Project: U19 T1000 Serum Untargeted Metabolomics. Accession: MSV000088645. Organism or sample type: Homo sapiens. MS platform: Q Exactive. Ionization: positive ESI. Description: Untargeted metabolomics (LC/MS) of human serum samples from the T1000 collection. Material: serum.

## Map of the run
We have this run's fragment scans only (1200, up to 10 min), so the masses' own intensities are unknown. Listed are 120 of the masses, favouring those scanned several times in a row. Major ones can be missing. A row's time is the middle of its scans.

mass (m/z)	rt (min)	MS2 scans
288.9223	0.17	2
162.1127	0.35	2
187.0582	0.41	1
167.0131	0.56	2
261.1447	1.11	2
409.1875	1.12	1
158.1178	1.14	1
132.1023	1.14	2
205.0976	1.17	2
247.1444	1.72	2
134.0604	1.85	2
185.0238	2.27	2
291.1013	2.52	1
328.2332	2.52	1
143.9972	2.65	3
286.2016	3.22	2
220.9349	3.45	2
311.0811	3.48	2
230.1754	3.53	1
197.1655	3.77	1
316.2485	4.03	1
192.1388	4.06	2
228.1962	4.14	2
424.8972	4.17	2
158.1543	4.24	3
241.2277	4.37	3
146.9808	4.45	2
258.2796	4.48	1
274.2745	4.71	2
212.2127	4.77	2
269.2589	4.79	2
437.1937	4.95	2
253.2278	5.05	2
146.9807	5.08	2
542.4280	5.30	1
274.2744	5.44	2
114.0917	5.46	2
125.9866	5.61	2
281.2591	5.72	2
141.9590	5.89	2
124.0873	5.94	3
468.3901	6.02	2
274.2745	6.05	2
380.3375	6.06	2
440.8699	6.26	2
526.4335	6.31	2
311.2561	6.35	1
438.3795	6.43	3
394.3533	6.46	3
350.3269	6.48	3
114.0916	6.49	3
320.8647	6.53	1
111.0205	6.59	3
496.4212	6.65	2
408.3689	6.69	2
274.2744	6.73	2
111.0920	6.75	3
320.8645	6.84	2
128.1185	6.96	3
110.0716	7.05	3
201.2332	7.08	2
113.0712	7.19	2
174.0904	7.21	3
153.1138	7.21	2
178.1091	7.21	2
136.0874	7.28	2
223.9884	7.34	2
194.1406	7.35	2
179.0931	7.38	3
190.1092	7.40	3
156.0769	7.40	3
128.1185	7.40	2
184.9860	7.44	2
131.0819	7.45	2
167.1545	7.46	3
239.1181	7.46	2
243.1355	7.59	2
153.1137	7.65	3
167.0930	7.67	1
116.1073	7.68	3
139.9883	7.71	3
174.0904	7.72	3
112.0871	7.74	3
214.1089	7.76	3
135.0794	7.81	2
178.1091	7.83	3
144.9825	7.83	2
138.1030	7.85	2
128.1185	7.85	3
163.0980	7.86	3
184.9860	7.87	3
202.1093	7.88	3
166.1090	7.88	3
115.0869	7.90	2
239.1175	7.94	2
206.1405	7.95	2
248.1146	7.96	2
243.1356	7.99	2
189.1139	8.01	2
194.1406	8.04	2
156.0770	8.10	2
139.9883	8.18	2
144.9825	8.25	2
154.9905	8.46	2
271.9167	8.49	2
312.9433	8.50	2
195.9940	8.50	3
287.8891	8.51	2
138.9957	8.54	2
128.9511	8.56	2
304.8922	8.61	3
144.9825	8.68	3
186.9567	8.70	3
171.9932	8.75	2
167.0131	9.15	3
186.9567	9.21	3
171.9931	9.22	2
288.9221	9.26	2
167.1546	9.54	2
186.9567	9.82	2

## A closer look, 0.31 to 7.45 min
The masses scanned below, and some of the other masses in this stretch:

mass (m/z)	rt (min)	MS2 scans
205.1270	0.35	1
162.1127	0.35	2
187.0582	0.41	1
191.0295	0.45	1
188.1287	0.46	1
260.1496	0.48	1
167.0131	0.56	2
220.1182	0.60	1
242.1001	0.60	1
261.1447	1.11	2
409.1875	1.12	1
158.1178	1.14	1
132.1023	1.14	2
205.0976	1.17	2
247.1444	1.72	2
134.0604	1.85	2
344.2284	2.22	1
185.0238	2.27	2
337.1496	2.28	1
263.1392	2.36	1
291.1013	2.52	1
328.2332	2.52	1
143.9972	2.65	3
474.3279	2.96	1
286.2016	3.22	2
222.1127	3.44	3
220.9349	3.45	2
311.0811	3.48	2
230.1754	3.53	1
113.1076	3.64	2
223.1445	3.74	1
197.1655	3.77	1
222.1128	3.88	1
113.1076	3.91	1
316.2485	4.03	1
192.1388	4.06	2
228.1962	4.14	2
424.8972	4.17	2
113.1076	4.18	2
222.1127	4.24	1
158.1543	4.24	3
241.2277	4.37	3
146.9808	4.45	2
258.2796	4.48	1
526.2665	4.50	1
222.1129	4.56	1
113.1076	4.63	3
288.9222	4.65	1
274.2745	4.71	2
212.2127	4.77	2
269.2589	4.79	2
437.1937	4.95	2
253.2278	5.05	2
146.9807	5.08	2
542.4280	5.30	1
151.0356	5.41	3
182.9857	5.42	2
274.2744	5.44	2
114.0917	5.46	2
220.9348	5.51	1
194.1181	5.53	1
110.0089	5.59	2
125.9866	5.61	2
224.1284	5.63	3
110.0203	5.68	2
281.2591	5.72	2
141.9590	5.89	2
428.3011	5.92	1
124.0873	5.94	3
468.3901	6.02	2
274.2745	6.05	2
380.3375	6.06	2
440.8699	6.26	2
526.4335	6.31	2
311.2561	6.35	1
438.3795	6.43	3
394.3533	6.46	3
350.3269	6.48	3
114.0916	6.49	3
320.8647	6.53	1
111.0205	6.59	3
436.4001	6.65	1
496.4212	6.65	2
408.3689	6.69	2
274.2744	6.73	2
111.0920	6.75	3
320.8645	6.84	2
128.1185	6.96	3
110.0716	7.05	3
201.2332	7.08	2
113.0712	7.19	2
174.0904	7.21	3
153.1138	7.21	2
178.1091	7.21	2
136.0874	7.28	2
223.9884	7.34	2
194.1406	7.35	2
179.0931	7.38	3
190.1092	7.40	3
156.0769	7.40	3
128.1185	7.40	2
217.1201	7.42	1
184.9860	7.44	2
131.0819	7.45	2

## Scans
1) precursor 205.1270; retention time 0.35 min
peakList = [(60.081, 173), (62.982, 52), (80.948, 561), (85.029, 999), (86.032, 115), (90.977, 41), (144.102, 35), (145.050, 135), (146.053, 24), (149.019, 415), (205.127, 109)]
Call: Composition C9H18NO4+; not identified further. What was isolated is the M+1 isotope of that ion. Confidence 0.91.

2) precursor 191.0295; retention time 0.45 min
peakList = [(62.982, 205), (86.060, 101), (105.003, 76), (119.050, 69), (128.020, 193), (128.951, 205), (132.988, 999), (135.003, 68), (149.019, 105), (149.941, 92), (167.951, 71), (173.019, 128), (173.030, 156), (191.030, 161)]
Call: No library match. No formula scored well. Losses from the precursor: H2O to 173.019, C2H2O to 149.019.

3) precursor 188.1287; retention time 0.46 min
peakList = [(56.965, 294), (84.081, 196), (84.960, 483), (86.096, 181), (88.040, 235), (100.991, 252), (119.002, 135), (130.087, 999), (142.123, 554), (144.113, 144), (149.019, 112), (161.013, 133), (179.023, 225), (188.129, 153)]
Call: Ion C9H18NO3+, likely [M+H]+ of C9H17NO3; structure open. A better scan would help confirm this. Confidence 0.87.
Candidates for C9H17NO3 [M+H]+, with the chance of each:
  7% CC(=O)CC(C)NC(C)(C)C(=O)O
  5% CCC(NC(C)CC(C)=O)C(=O)O (in silico)
  4% 3-methyl-2-(3-oxobutylamino)butanoic acid, CC(=O)CCNC(C(=O)O)C(C)C
  84% none of these
Annotated peaks:
  84.081 = C5H10N+
  86.096 = C5H12N+
  88.040 = C3H6NO2+
  130.087 = C6H12NO2+ (C3H6O lost)
  142.123 = C8H16NO+ (CH2O2 lost)
  188.129 = C9H18NO3+ (precursor)

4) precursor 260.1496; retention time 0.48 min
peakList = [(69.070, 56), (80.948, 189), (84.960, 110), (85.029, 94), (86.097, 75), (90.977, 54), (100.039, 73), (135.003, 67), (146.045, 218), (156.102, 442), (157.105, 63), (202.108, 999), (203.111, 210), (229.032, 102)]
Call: Ion formula probably C12H22NO5+. A better scan would help confirm this. Confidence 0.86.
Annotated peaks:
  69.070 = C5H9+
  85.029 = C4H5O2+
  86.097 = C5H12N+
  100.039 = C4H6NO2+
  146.045 = C5H8NO4+
  156.102 = C8H14NO2+
  202.108 = C9H16NO4+ (C3H6O lost)

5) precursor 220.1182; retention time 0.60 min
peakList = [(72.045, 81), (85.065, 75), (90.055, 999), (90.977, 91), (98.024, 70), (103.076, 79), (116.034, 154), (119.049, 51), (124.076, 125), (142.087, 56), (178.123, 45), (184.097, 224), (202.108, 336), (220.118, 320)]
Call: [M+H]+, C9H17NO5, CC(C)(CO)C(O)C(=O)NCCC(=O)O, pantothenic acid [level 2] Isomers are not excluded.
Annotated peaks:
  72.045 = C3H6NO+
  85.065 = C5H9O+
  90.055 = C3H8NO2+
  98.024 = C4H4NO2+
  103.076 = C5H11O2+ (*C(O)C(C)(C)CO)
  116.034 = C4H6NO3+ (*C(=O)NCCC(=O)O)
  124.076 = C7H10NO+
  142.087 = C7H12NO2+ (C2H6O3 lost)
  184.097 = C9H14NO3+ (2 H2O lost)
  202.108 = C9H16NO4+ (H2O lost)
  220.118 = C9H18NO5+ (precursor)

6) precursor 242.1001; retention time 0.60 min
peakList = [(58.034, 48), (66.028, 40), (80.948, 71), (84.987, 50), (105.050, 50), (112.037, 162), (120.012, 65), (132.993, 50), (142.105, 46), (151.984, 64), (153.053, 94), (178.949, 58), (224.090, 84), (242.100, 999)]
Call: Comes out with scan 5, and together they fit one molecule, C9H17NO5, as [M+H]+ there and [M+Na]+ here. Likely pantothenic acid, CC(C)(CO)C(O)C(=O)NCCC(=O)O or a close isomer (C9H17NO5, [M+Na]+).

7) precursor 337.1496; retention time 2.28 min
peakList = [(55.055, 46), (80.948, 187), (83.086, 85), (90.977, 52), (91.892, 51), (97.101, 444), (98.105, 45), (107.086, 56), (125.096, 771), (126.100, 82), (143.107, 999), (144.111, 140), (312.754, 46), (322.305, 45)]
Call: Ion C14H25O9+, likely [M+H]+ of C14H24O9; structure open. Confidence 0.89.
Annotated peaks:
  55.055 = C4H7+
  83.086 = C6H11+
  97.101 = C7H13+
  107.086 = C8H11+
  125.096 = C8H13O+
  143.107 = C8H15O2+

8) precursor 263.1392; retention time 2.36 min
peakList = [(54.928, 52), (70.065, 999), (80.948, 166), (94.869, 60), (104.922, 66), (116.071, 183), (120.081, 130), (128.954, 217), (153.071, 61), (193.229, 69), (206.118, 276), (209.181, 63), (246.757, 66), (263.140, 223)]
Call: Ion C14H19N2O3+, likely [M+H]+ of C14H18N2O3; structure open. Confidence 0.79.
Annotated peaks:
  70.065 = C4H8N+
  116.071 = C5H10NO2+
  120.081 = C8H10N+
  206.118 = C12H16NO2+ (C2H3NO lost)
  263.140 = C14H19N2O3+ (precursor)

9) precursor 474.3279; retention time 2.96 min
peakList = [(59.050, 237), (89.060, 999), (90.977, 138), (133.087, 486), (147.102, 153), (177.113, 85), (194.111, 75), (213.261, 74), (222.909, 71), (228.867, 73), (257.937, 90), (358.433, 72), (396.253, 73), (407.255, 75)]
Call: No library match. No formula scored well. By mass alone: 147.102 C7H15O3+, 133.087 C6H13O3+, 89.060 C4H9O2+, 59.050 C3H7O+.

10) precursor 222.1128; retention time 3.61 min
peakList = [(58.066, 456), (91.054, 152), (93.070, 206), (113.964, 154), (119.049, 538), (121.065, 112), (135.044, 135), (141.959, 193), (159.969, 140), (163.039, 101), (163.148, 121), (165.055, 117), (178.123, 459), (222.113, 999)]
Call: Composition C12H16NO3+; not identified further. Confidence 1.00.
Annotated peaks:
  58.066 = C3H8N+
  91.054 = C7H7+
  93.070 = C7H9+
  119.049 = C8H7O+
  121.065 = C8H9O+
  135.044 = C8H7O2+ (C4H9NO lost)
  163.039 = C9H7O3+ (C3H9N lost)
  165.055 = C9H9O3+ (C3H7N lost)
  178.123 = C11H16NO+ (CO2 lost)
  222.113 = C12H16NO3+ (precursor)

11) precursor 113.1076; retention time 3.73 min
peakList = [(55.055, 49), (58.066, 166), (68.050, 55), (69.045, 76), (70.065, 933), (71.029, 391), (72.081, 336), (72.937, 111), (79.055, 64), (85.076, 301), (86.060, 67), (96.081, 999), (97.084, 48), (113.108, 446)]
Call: Composition C6H13N2+; not identified further. Confidence 1.00.
Annotated peaks:
  55.055 = C4H7+ (C2H6N2 lost)
  58.066 = C3H8N+ (C3H5N lost)
  68.050 = C4H6N+ (C2H7N lost)
  69.045 = C3H5N2+ (C3H8 lost)
  70.065 = C4H8N+ (C2H5N lost)
  72.081 = C4H10N+ (C2H3N lost)
  85.076 = C4H9N2+ (C2H4 lost)
  96.081 = C6H10N+ (NH3 lost)
  113.108 = C6H13N2+ (precursor)

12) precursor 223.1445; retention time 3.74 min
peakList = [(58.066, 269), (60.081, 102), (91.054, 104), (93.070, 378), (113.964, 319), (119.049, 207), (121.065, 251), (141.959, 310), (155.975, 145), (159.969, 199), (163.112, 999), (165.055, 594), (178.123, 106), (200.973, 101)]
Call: Ion formula probably C12H19N2O2+. Confidence 0.60.
Annotated peaks:
  58.066 = C3H8N+
  60.081 = C3H10N+
  91.054 = C7H7+
  93.070 = C7H9+
  119.049 = C8H7O+
  121.065 = C8H9O+
  163.112 = C11H15O+ (CH4N2O lost)
  178.123 = C11H16NO+ (CH3NO lost)

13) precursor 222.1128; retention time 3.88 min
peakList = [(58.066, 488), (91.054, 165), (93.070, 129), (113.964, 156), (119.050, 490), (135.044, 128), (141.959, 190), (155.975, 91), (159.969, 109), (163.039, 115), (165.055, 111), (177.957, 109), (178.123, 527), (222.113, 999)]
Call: Composition C12H16NO3+; not identified further. Confidence 1.00.
Annotated peaks:
  58.066 = C3H8N+
  91.054 = C7H7+
  93.070 = C7H9+
  119.050 = C8H7O+
  135.044 = C8H7O2+ (C4H9NO lost)
  163.039 = C9H7O3+ (C3H9N lost)
  165.055 = C9H9O3+ (C3H7N lost)
  178.123 = C11H16NO+ (CO2 lost)
  222.113 = C12H16NO3+ (precursor)

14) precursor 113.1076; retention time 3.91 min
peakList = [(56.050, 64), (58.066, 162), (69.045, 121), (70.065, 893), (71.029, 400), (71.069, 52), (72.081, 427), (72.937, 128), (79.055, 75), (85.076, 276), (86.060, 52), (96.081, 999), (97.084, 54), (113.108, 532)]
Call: Composition C6H13N2+; not identified further. Confidence 1.00.
Annotated peaks:
  56.050 = C3H6N+ (C3H7N lost)
  58.066 = C3H8N+ (C3H5N lost)
  69.045 = C3H5N2+ (C3H8 lost)
  70.065 = C4H8N+ (C2H5N lost)
  72.081 = C4H10N+ (C2H3N lost)
  85.076 = C4H9N2+ (C2H4 lost)
  96.081 = C6H10N+ (NH3 lost)
  113.108 = C6H13N2+ (precursor)

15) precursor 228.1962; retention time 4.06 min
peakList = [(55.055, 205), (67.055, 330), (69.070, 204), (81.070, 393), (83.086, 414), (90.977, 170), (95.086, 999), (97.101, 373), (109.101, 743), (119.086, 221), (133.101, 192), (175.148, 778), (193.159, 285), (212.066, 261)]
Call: Composition C13H26NO2+; not identified further. Confidence 1.00.
Annotated peaks:
  55.055 = C4H7+
  67.055 = C5H7+
  69.070 = C5H9+
  81.070 = C6H9+
  83.086 = C6H11+
  95.086 = C7H11+
  97.101 = C7H13+
  109.101 = C8H13+
  119.086 = C9H11+
  133.101 = C10H13+
  175.148 = C13H19+ (2 H2O + NH3 lost)
  193.159 = C13H21O+ (H2O + NH3 lost)

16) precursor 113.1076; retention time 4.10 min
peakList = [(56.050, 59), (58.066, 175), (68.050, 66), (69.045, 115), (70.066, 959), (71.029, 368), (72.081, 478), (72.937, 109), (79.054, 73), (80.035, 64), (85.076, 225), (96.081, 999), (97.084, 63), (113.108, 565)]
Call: Composition C6H13N2+; not identified further. Confidence 1.00.
Annotated peaks:
  56.050 = C3H6N+ (C3H7N lost)
  58.066 = C3H8N+ (C3H5N lost)
  68.050 = C4H6N+ (C2H7N lost)
  69.045 = C3H5N2+ (C3H8 lost)
  70.066 = C4H8N+ (C2H5N lost)
  72.081 = C4H10N+ (C2H3N lost)
  85.076 = C4H9N2+ (C2H4 lost)
  96.081 = C6H10N+ (NH3 lost)
  113.108 = C6H13N2+ (precursor)

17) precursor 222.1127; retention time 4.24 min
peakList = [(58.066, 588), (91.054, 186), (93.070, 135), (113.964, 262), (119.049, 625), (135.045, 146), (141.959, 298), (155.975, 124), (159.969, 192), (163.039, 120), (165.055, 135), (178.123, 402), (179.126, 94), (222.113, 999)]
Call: Composition C12H16NO3+; not identified further. Confidence 1.00.
Annotated peaks:
  58.066 = C3H8N+
  91.054 = C7H7+
  93.070 = C7H9+
  119.049 = C8H7O+
  135.045 = C8H7O2+ (C4H9NO lost)
  163.039 = C9H7O3+ (C3H9N lost)
  165.055 = C9H9O3+ (C3H7N lost)
  178.123 = C11H16NO+ (CO2 lost)
  222.113 = C12H16NO3+ (precursor)

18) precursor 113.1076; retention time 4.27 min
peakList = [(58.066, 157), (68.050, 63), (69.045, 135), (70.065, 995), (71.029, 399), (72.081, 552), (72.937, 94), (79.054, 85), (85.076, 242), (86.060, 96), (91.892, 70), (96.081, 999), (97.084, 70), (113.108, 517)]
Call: Composition C6H13N2+; not identified further. Confidence 1.00.
Annotated peaks:
  58.066 = C3H8N+ (C3H5N lost)
  68.050 = C4H6N+ (C2H7N lost)
  69.045 = C3H5N2+ (C3H8 lost)
  70.065 = C4H8N+ (C2H5N lost)
  72.081 = C4H10N+ (C2H3N lost)
  85.076 = C4H9N2+ (C2H4 lost)
  96.081 = C6H10N+ (NH3 lost)
  113.108 = C6H13N2+ (precursor)

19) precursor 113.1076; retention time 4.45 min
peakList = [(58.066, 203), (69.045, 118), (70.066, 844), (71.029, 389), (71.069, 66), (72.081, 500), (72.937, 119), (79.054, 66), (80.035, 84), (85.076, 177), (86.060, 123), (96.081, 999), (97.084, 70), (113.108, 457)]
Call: Composition C6H13N2+; not identified further. Confidence 1.00.
Annotated peaks:
  58.066 = C3H8N+ (C3H5N lost)
  69.045 = C3H5N2+ (C3H8 lost)
  70.066 = C4H8N+ (C2H5N lost)
  72.081 = C4H10N+ (C2H3N lost)
  85.076 = C4H9N2+ (C2H4 lost)
  96.081 = C6H10N+ (NH3 lost)
  113.108 = C6H13N2+ (precursor)

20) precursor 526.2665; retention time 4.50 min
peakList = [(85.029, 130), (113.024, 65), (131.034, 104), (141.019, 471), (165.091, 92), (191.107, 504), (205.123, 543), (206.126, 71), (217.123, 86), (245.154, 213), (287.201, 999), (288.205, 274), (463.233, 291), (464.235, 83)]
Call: Ion C26H40NO10+, likely [M+NH4]+ of C26H36O10; structure open. Confidence 0.88.
Annotated peaks:
  85.029 = C4H5O2+
  113.024 = C5H5O3+
  131.034 = C5H7O4+
  141.019 = C6H5O4+
  165.091 = C10H13O2+
  191.107 = C12H15O2+
  205.123 = C13H17O2+
  217.123 = C14H17O2+
  245.154 = C16H21O2+
  287.201 = C19H27O2+
  463.233 = C25H35O8+ (CH5NO2 lost)

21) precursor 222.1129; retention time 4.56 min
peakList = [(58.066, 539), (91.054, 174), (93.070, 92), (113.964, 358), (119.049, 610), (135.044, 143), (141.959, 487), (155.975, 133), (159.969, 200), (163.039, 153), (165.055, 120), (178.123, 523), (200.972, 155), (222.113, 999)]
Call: Composition C12H16NO3+; not identified further. Confidence 1.00.
Annotated peaks:
  58.066 = C3H8N+
  91.054 = C7H7+
  93.070 = C7H9+
  119.049 = C8H7O+
  135.044 = C8H7O2+ (C4H9NO lost)
  163.039 = C9H7O3+ (C3H9N lost)
  165.055 = C9H9O3+ (C3H7N lost)
  178.123 = C11H16NO+ (CO2 lost)
  222.113 = C12H16NO3+ (precursor)

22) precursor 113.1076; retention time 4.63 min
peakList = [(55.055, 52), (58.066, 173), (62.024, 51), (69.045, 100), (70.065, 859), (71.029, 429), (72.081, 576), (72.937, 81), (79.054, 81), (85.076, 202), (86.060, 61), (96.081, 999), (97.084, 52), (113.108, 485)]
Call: Composition C6H13N2+; not identified further. Confidence 1.00.
Annotated peaks:
  55.055 = C4H7+ (C2H6N2 lost)
  58.066 = C3H8N+ (C3H5N lost)
  69.045 = C3H5N2+ (C3H8 lost)
  70.065 = C4H8N+ (C2H5N lost)
  72.081 = C4H10N+ (C2H3N lost)
  85.076 = C4H9N2+ (C2H4 lost)
  96.081 = C6H10N+ (NH3 lost)
  113.108 = C6H13N2+ (precursor)

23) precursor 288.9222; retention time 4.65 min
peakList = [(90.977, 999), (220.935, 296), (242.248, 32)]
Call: Likely inorganic or metal-containing ion. Confidence 0.80.

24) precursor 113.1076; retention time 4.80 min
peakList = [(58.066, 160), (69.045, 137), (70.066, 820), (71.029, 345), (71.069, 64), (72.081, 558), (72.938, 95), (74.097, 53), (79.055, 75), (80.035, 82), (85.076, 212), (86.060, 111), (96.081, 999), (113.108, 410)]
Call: Composition C6H13N2+; not identified further. Confidence 1.00.
Annotated peaks:
  58.066 = C3H8N+ (C3H5N lost)
  69.045 = C3H5N2+ (C3H8 lost)
  70.066 = C4H8N+ (C2H5N lost)
  72.081 = C4H10N+ (C2H3N lost)
  74.097 = C4H12N+ (C2HN lost)
  85.076 = C4H9N2+ (C2H4 lost)
  96.081 = C6H10N+ (NH3 lost)
  113.108 = C6H13N2+ (precursor)

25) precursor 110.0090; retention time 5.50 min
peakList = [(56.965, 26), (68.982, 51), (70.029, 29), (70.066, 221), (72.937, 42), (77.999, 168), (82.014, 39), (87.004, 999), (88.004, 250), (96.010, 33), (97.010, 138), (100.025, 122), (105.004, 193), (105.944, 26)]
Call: Likely magnesium adduct ion: MgC3H4NO2+. Confidence 0.94.

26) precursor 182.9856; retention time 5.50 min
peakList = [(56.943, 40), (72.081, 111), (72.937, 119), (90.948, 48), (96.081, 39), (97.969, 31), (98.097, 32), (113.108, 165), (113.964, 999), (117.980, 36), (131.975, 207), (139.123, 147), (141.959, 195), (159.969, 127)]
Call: Likely inorganic or metal-containing ion. Confidence 0.80.

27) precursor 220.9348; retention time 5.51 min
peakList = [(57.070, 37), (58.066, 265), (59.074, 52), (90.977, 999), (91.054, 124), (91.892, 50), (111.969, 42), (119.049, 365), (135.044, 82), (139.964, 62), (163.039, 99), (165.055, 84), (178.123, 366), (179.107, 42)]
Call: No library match. No formula scored well.

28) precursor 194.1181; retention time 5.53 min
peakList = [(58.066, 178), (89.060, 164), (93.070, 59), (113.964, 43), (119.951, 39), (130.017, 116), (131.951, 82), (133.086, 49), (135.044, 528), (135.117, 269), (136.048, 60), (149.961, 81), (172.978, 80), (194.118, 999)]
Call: Ion formula probably C11H16NO2+. Confidence 0.66.
Candidates for C11H16NO2 [M]+, with the chance of each:
  38% (3-carboxyphenyl)methyl-trimethylazanium, C[N+](C)(C)Cc1cccc(C(=O)O)c1
  5% (4-carboxyphenyl)methyl-trimethylazanium, C[N+](C)(C)Cc1ccc(C(=O)O)cc1
  57% none of these
Annotated peaks:
  58.066 = C3H8N+
  93.070 = C7H9+
  135.044 = C8H7O2+ (C3H9N lost)
  135.117 = C10H15+ (CHNO2 lost)
  194.118 = C11H16NO2+ (precursor)

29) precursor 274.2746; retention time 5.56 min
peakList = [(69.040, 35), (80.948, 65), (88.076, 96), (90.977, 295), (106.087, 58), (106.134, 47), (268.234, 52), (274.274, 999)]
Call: Composition C16H36NO2+; not identified further.

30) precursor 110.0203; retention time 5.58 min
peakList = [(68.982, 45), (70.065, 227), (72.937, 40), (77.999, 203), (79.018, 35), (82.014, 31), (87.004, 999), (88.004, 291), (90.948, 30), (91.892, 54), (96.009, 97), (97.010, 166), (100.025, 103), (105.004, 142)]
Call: Likely inorganic or metal-containing ion. Confidence 0.91.

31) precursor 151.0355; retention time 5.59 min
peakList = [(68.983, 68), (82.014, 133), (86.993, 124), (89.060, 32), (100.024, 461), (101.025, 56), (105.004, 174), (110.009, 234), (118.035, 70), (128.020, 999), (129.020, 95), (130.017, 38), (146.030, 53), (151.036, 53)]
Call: Likely magnesium adduct ion: MgC5H7N2O2+. Confidence 0.79.

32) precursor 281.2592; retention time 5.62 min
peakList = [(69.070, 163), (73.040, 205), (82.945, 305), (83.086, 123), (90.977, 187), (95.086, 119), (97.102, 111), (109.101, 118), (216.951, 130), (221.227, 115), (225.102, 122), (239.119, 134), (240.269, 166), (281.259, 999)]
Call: Composition C17H33N2O+; not identified further. Another ion of the same compound would help confirm this.

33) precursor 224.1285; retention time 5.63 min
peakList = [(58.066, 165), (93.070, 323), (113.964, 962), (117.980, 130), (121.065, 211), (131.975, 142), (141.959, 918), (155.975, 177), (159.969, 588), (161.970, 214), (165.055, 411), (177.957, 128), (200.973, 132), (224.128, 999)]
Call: Composition C12H18NO3+; not identified further. A better scan would help confirm this. Much of the strong signal is not assigned to this ion.

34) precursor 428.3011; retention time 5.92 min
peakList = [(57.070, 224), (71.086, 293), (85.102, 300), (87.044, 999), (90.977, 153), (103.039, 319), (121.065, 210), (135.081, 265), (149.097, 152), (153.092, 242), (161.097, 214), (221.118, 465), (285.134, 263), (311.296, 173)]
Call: [M+NH4]+ of C23H38O6; a weak lead is 2-[2-[2-[2-(4-nonylphenoxy)ethoxy]ethoxy]ethoxy]acetic acid, CCCCCCCCCc1ccc(OCCOCCOCCOCC(=O)O)cc1 or something close to it. Confidence 0.51.
Candidates for C23H38O6 [M+NH4]+, with the chance of each:
  10% 2-[2-[2-[2-(4-nonylphenoxy)ethoxy]ethoxy]ethoxy]acetic acid, CCCCCCCCCc1ccc(OCCOCCOCCOCC(=O)O)cc1
  8% CCC(C)CCC(CC)c1ccc(OCCOCCOCCOCC(=O)O)cc1
  82% none of these
Annotated peaks:
  57.070 = C4H9+
  71.086 = C5H11+
  85.102 = C6H13+
  87.044 = C4H7O2+
  103.039 = C4H7O3+
  121.065 = C8H9O+
  135.081 = C9H11O+
  149.097 = C10H13O+
  153.092 = C9H13O2+
  161.097 = C11H13O+
  221.118 = C13H17O3+
  285.134 = C14H21O6+

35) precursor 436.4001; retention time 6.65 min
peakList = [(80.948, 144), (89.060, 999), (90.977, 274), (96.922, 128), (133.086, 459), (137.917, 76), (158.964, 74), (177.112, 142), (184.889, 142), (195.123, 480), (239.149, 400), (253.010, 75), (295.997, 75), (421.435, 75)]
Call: Ion C24H54NO5+, likely [M+NH4]+ of C24H50O5; structure open. A better scan would help confirm this. Confidence 0.90.
Candidates for C24H50O5 [M+NH4]+, with the chance of each:
  46% 2-[2-[2-(2-hexadecoxyethoxy)ethoxy]ethoxy]ethanol, CCCCCCCCCCCCCCCCOCCOCCOCCOCCO
  54% none of these
Annotated peaks:
  195.123 = C8H19O5+

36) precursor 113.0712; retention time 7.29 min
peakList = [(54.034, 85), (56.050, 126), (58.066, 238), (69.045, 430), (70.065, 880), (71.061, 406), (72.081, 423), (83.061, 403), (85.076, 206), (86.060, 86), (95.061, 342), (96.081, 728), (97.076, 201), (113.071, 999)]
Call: Ion C5H9N2O+, likely [M+H]+ of C5H8N2O; structure open. Confidence 0.74.
Annotated peaks:
  54.034 = C3H4N+ (C2H5NO lost)
  56.050 = C3H6N+ (C2H3NO lost)
  58.066 = C3H8N+ (C2HNO lost)
  69.045 = C3H5N2+ (C2H4O lost)
  70.065 = C4H8N+ (HNCO lost)
  71.061 = C3H7N2+ (C2H2O lost)
  83.061 = C4H7N2+ (CH2O lost)
  85.076 = C4H9N2+ (CO lost)
  86.060 = C4H8NO+ (HCN lost)
  95.061 = C5H7N2+ (H2O lost)
  113.071 = C5H9N2O+ (precursor)

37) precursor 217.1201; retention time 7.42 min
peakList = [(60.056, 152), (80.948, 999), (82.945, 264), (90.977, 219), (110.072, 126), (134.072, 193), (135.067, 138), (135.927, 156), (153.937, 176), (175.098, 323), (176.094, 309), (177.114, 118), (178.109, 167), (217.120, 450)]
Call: Composition C10H13N6+; not identified further. A better scan would help confirm this. Confidence 0.96.
Annotated peaks:
  110.072 = C5H8N3+
  134.072 = C7H8N3+ (C3H5N3 lost)
  135.067 = C6H7N4+ (C4H6N2 lost)
  175.098 = C9H11N4+ (CH2N2 lost)
  176.094 = C8H10N5+ (C2H3N lost)
  178.109 = C8H12N5+ (C2HN lost)
  217.120 = C10H13N6+ (precursor)

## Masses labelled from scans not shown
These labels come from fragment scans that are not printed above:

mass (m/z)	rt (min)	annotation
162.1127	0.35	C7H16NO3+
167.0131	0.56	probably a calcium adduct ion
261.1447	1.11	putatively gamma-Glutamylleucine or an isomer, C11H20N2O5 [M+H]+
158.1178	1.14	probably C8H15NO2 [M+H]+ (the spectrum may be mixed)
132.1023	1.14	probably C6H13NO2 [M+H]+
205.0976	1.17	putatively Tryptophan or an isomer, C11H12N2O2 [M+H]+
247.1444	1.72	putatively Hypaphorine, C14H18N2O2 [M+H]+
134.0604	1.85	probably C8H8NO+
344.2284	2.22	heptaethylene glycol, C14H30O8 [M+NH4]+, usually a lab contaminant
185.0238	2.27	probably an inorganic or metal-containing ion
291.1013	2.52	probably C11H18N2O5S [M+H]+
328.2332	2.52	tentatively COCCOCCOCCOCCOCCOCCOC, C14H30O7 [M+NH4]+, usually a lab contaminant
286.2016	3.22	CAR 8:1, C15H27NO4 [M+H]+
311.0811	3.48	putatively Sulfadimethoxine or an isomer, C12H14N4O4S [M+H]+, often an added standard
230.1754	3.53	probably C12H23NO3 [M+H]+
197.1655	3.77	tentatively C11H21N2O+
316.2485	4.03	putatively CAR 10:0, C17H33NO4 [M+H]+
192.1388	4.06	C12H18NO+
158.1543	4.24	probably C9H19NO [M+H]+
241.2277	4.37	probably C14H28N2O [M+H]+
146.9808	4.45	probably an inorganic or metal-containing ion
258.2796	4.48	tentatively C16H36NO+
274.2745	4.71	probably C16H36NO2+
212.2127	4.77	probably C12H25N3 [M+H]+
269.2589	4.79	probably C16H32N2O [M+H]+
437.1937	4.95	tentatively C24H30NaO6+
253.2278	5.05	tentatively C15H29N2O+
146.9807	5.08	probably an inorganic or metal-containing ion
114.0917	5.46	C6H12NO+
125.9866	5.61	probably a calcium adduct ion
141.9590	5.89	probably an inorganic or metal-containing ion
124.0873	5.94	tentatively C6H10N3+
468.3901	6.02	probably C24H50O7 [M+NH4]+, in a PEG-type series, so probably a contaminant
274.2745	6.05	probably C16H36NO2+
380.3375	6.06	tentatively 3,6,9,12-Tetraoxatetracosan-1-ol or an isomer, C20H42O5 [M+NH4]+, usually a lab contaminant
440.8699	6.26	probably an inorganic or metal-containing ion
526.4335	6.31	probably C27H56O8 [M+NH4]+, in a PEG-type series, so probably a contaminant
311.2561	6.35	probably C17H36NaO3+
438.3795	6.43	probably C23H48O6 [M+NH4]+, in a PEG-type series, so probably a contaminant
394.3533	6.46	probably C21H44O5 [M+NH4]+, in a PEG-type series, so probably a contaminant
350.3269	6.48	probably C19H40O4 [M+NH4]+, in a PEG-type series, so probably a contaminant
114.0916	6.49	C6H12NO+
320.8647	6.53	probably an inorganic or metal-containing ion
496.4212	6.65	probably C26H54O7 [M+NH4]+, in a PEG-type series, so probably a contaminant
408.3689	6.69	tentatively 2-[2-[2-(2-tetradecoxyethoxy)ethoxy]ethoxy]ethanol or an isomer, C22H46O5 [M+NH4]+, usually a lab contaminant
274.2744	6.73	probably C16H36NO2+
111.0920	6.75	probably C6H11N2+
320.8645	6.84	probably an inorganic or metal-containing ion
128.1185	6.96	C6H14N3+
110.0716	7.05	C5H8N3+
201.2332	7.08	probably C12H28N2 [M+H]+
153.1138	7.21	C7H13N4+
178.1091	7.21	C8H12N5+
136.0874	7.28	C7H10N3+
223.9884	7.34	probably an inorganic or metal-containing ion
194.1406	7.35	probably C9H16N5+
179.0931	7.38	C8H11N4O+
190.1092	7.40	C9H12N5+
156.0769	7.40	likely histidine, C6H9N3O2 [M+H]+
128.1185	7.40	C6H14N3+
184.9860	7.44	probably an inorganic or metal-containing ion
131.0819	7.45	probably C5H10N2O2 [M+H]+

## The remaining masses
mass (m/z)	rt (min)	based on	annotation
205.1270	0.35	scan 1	perhaps an isotope peak of C9H18NO4+
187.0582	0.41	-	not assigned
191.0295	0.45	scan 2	not assigned
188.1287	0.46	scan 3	probably C9H17NO3 [M+H]+
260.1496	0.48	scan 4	tentatively C12H22NO5+
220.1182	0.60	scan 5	putatively pantothenic acid, C9H17NO5 [M+H]+
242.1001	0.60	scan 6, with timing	probably [M+Na]+ of the molecule that gives 220.1182 (putatively pantothenic acid)
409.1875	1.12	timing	probably [2M+H]+ of the molecule that gives 205.0976 (putatively Tryptophan or an isomer)
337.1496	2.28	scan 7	probably C14H24O9 [M+H]+
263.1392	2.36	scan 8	probably C14H18N2O3 [M+H]+
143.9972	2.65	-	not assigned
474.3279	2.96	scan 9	not assigned
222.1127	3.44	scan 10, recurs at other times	C12H16NO3+ (perhaps background, or a peak's tail)
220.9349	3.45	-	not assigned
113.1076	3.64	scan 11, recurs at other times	C6H13N2+ (perhaps background, or a peak's tail)
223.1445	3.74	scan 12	tentatively C12H19N2O2+
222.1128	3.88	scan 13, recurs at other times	C12H16NO3+ (perhaps background, or a peak's tail)
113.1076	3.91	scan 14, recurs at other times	C6H13N2+ (perhaps background, or a peak's tail)
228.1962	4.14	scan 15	C13H26NO2+
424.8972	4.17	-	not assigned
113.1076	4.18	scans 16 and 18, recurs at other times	C6H13N2+ (perhaps background, or a peak's tail)
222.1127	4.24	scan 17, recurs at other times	C12H16NO3+ (perhaps background, or a peak's tail)
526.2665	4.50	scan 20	probably C26H36O10 [M+NH4]+
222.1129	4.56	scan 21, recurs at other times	C12H16NO3+ (perhaps background, or a peak's tail)
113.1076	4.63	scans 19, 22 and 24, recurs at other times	C6H13N2+ (perhaps background, or a peak's tail)
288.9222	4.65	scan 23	probably an inorganic or metal-containing ion
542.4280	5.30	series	probably a PEG-type polymer or detergent, one of a series 44.026 Da apart in neutral mass
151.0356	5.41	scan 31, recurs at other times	probably a magnesium adduct ion (perhaps background, or a peak's tail)
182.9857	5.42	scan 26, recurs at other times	probably an inorganic or metal-containing ion (perhaps background, or a peak's tail)
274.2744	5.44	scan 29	probably C16H36NO2+
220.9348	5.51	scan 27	not assigned
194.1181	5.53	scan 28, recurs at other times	tentatively C11H16NO2+ (perhaps background, or a peak's tail)
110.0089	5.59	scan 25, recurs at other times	probably a magnesium adduct ion (perhaps background, or a peak's tail)
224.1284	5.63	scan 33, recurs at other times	probably C12H18NO3+ (the spectrum may be mixed) (perhaps background, or a peak's tail)
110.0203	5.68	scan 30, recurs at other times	probably an inorganic or metal-containing ion (perhaps background, or a peak's tail)
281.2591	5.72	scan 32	probably C17H33N2O+
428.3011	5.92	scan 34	tentatively 2-[2-[2-[2-(4-nonylphenoxy)ethoxy]ethoxy]ethoxy]acetic acid or an isomer, C23H38O6 [M+NH4]+, usually a lab contaminant
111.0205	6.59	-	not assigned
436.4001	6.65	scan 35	probably C24H50O5 [M+NH4]+
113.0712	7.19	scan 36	probably C5H8N2O [M+H]+
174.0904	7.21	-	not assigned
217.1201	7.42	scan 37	probably C10H13N6+

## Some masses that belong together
- At 0.60 min, 2 masses probably come from one molecule, putatively pantothenic acid (C9H17NO5): 220.1182 [M+H]+ and 242.1001 [M+Na]+.
- At 1.17 min, 2 masses probably come from one molecule, putatively Tryptophan or an isomer (C11H12N2O2): 205.0976 [M+H]+ and 409.1875 [2M+H]+.